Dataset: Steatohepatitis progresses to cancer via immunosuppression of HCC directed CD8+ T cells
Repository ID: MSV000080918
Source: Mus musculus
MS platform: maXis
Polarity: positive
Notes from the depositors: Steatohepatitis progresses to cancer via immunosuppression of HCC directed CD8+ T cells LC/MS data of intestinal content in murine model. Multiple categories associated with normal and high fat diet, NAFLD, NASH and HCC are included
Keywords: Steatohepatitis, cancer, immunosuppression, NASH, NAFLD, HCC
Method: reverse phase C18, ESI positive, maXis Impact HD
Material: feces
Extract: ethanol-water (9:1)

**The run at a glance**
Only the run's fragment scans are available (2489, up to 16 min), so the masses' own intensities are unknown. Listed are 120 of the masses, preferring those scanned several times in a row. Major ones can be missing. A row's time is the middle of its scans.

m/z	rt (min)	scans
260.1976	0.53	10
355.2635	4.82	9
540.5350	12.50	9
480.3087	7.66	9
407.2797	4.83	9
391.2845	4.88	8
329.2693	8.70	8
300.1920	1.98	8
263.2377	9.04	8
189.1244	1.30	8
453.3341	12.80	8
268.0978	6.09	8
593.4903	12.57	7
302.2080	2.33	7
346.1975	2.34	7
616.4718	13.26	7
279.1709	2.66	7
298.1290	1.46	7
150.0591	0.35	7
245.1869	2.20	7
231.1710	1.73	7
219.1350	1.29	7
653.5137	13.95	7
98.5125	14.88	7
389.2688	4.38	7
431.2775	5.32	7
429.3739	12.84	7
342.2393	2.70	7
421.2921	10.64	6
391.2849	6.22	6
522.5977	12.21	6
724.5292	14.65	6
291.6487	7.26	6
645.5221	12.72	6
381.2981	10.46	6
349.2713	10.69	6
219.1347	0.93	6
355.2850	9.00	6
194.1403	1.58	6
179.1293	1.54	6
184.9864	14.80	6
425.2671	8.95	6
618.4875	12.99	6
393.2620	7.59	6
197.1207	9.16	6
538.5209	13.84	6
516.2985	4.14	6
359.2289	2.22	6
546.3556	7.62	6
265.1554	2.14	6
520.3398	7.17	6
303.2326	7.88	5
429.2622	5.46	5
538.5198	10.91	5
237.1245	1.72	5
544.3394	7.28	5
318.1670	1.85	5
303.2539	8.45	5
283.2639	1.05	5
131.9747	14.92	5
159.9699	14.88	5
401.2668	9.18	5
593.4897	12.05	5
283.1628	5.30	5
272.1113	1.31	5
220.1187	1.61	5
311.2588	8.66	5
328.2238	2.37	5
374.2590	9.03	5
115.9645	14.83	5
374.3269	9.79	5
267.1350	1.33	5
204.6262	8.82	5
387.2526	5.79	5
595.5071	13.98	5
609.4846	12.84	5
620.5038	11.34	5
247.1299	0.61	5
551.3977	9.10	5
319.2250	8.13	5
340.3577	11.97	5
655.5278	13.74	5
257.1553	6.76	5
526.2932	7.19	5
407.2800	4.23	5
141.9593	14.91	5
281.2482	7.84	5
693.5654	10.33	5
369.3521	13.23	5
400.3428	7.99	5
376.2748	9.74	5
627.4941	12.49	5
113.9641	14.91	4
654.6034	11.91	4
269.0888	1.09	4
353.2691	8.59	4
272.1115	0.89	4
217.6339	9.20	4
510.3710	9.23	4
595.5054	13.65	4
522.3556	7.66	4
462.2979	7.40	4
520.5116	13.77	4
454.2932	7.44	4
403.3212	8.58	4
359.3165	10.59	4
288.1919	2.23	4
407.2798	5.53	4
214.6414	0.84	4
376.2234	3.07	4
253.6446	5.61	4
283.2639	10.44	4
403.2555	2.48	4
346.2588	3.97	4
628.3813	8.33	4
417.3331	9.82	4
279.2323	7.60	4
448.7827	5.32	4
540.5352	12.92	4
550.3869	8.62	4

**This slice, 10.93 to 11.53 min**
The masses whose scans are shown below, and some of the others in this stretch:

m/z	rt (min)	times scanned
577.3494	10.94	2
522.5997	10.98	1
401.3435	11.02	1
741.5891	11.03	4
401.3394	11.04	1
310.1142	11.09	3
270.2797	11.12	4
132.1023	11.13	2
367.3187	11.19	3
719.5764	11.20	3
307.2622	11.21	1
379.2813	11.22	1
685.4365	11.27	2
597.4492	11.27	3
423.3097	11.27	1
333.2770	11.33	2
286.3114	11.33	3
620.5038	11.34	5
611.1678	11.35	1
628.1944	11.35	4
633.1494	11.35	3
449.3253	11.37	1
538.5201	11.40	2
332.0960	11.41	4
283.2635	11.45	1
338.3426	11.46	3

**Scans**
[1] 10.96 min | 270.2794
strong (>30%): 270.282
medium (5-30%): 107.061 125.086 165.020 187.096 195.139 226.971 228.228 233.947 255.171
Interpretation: Tentative composition C17H36NO+. This scan alone may not settle the call.

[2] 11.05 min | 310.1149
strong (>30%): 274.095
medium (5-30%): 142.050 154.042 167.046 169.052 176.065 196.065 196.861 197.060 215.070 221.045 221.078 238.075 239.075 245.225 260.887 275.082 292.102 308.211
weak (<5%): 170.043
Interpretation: Tentative composition C11H20NO9+. Estimated probability 0.59.
Assigned peaks:
  292.102 C11H18NO8+ (H2O lost)
  274.095 C11H16NO7+ (2 H2O lost)
  239.075 C8H15O8+ (C3H5NO lost)
  221.045 C11H9O5+
  142.050 C6H8NO3+
Candidates for C11H19NO9 [M+H]+, with the chance of each:
  0.29 Aceneuramic acid, CC(=O)NC(C(O)CC(=O)C(=O)O)C(O)C(O)C(O)CO
  0.04 N-acetylneuraminate, CC(=O)NC1C(O)CC(O)(C(=O)O)OC1C(O)C(O)CO
  0.03 CC(=O)NC(C(O)C(O)CO)C1OC(O)(C(=O)O)CC1O
  0.64 none of these

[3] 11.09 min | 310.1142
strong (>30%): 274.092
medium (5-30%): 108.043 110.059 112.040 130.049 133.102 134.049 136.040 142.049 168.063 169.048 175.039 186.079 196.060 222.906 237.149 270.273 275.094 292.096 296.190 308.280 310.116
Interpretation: Tentative composition C11H20NO9+. Estimated probability 0.59.
Assigned peaks:
  310.116 C11H20NO9+ (precursor)
  274.092 C11H16NO7+ (2 H2O lost)
  196.060 C9H10NO4+
  175.039 C10H7O3+
  142.049 C6H8NO3+
  136.040 C7H6NO2+
  133.102 C10H13+
  130.049 C5H8NO3+
  112.040 C5H6NO2+
  110.059 C6H8NO+
Candidates for C11H19NO9 [M+H]+, with the chance of each:
  0.07 CC(=O)NC(C(O)C(O)CO)C1OC(O)(C(=O)O)CC1O
  0.06 Aceneuramic acid, CC(=O)NC(C(O)CC(=O)C(=O)O)C(O)C(O)C(O)CO
  0.03 N-acetylneuraminate, CC(=O)NC1C(O)CC(O)(C(=O)O)OC1C(O)C(O)CO
  0.84 none of these

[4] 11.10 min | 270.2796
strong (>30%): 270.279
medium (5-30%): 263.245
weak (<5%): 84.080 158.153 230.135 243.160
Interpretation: Tentative composition C17H36NO+.

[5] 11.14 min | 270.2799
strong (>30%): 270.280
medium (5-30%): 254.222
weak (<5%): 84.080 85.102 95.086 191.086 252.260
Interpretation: Tentative composition C17H36NO+. Estimated probability 0.74.
Assigned peaks:
  270.280 C17H36NO+ (precursor)
  95.086 C7H11+
  85.102 C6H13+
  84.080 C5H10N+

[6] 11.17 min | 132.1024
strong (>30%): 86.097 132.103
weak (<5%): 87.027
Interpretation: C6H14NO2+; most likely C6H13NO2 as [M+H]+. No structure assigned. Estimated probability 0.94. Likely class: Carboxylic acids and derivatives.
Assigned peaks:
  132.103 C6H14NO2+ (precursor)
  86.097 C5H12N+ (CH2O2 lost)

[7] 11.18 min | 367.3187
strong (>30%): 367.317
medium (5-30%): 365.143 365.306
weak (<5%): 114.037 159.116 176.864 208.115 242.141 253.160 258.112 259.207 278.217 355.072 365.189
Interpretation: Tentative composition C21H44NaO3+. This scan alone may not settle the call.

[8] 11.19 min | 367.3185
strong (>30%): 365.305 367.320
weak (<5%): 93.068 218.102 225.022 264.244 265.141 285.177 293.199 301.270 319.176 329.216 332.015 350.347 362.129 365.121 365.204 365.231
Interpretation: Tentative composition C21H44NaO3+. Another ion of the same compound would help confirm this.

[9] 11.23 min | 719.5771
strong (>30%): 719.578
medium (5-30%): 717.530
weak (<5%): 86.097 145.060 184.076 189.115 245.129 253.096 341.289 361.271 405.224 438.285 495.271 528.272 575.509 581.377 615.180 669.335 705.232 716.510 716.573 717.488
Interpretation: Low-mass fragments fit 145.060 C5H9N2O3+, 86.097 C5H12N+. No confident formula. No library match.

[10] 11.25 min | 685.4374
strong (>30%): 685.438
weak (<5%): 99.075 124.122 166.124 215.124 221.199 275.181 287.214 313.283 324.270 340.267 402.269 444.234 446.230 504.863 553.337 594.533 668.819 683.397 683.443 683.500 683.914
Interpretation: Composition C42H63NaO4P+; not identified further. Another ion of the same compound would help confirm this.

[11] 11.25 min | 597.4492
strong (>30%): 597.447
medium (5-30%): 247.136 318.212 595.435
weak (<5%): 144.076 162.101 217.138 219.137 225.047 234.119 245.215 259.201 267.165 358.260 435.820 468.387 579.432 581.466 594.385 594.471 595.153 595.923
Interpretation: Tentative composition C38H61O5+. This scan alone may not settle the call.

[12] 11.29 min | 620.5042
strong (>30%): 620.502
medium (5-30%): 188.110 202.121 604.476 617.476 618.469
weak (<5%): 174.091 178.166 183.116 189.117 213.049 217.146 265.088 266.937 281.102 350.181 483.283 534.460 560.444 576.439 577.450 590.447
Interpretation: Ranked ion formulas (unconfirmed): C34H71NO6P+, score 0.23. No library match.

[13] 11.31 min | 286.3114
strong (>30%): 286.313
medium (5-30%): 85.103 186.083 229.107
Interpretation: Tentative composition C18H40NO+. This scan alone may not settle the call.

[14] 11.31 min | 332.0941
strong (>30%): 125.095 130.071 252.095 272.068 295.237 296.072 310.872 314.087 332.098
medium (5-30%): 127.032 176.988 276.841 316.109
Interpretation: Composition C11H19NNaO9+; not identified further. This scan alone may not settle the call.

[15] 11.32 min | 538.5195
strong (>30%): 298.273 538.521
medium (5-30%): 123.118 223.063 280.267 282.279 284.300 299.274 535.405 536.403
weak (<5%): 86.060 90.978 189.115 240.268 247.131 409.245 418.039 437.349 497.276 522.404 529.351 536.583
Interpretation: Tentative composition C34H68NO3+.

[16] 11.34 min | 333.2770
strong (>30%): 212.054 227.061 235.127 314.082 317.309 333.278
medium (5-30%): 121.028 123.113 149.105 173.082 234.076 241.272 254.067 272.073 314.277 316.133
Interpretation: Tentative composition C22H37O2+. This scan alone may not settle the call.

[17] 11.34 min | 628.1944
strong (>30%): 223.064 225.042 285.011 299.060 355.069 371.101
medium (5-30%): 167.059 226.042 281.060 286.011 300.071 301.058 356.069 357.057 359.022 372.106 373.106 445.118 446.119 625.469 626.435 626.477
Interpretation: Likely siloxane background ion. This scan alone may not settle the call. Estimated probability 0.93.

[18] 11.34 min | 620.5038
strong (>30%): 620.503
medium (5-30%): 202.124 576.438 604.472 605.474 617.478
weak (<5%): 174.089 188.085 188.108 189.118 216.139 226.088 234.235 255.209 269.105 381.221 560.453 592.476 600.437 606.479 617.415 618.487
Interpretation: Neutral losses: C2H4 to 592.476. Ranked ion formulas (unconfirmed): C34H71NO6P+, score 0.35. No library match.

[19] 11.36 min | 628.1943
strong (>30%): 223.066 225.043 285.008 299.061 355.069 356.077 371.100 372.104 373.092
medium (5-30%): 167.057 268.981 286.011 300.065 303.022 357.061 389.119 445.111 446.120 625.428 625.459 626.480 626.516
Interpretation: Likely siloxane background ion. This scan alone may not settle the call. Estimated probability 0.93.

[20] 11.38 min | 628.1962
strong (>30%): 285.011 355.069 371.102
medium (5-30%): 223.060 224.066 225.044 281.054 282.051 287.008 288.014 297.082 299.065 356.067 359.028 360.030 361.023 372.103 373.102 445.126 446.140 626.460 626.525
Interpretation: Likely siloxane background ion. This scan alone may not settle the call. Estimated probability 0.93.

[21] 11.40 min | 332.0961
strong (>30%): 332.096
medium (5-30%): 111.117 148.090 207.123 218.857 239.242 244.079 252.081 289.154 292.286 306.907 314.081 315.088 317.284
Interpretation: Tentative composition C11H19NNaO9+. This scan alone may not settle the call.

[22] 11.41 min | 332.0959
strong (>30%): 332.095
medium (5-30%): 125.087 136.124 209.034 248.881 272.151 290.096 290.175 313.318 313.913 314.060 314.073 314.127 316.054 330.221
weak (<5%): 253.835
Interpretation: Tentative composition C11H19NNaO9+. This scan alone may not settle the call.

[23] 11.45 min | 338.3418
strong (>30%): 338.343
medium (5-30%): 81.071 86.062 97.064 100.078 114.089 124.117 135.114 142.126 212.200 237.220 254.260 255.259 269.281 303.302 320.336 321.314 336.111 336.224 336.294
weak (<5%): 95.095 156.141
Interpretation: Tentative composition C22H44NO+.

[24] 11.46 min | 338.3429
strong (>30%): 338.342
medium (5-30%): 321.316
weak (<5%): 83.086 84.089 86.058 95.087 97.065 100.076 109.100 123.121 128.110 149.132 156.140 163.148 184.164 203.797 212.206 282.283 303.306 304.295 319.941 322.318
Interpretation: Likely the lipid FA 22:1 amide (C22H43NO, [M+H]+). Estimated probability 0.89.
Assigned peaks:
  338.342 C22H44NO+ (precursor)
  321.316 C22H41O+ (NH3 lost)
  303.306 C22H39+ (H2O + NH3 lost)
  163.148 C12H19+
  156.140 C9H18NO+
  149.132 C11H17+
  109.100 C8H13+
  100.076 C5H10NO+
  97.065 C6H9O+
  95.087 C7H11+
  83.086 C6H11+

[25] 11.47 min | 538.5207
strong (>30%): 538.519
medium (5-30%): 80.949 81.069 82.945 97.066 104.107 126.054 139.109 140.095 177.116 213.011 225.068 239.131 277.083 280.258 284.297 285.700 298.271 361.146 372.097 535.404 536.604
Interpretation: Tentative composition C34H68NO3+. This scan alone may not settle the call.

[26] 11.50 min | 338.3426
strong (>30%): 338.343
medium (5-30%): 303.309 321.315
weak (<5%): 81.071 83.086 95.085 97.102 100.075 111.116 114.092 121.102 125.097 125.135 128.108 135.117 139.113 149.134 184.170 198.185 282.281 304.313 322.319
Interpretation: C22H44NO+; most likely C22H43NO as [M+H]+. No structure assigned. Estimated probability 0.97. Likely class: Fatty Acyls.
Assigned peaks:
  338.343 C22H44NO+ (precursor)
  321.315 C22H41O+ (NH3 lost)
  282.281 C18H36NO+ (C4H8 lost)
  198.185 C12H24NO+
  184.170 C11H22NO+
  149.134 C11H17+
  139.113 C9H15O+
  135.117 C10H15+
  128.108 C7H14NO+
  125.097 C8H13O+
  121.102 C9H13+
  114.092 C6H12NO+
  111.116 C8H15+
  100.075 C5H10NO+
  97.102 C7H13+
  95.085 C7H11+
  83.086 C6H11+
  81.071 C6H9+

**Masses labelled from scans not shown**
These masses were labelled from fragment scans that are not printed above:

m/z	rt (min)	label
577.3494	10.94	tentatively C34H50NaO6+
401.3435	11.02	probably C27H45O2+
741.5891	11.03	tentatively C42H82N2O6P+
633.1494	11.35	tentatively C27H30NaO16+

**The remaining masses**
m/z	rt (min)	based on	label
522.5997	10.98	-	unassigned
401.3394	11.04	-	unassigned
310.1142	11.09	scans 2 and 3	tentatively C11H20NO9+
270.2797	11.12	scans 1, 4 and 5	tentatively C17H36NO+
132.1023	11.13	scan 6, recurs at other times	probably C6H13NO2 [M+H]+ (perhaps background, or a peak's tail)
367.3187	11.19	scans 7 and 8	tentatively C21H44NaO3+
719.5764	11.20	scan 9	unassigned
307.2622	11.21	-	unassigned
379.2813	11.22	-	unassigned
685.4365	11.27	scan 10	probably C42H63NaO4P+
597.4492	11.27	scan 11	tentatively C38H61O5+
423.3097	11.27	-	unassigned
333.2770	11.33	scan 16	tentatively C22H37O2+
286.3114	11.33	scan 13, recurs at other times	tentatively C18H40NO+ (perhaps background, or a peak's tail)
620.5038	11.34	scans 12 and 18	unassigned
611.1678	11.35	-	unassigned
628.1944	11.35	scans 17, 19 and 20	probably a siloxane background ion
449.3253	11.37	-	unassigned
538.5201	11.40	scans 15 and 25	tentatively C34H68NO3+
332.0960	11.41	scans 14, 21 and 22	probably C11H19NNaO9+
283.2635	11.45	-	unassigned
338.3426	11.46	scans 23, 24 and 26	likely FA 22:1 amide, C22H43NO [M+H]+, usually a lab contaminant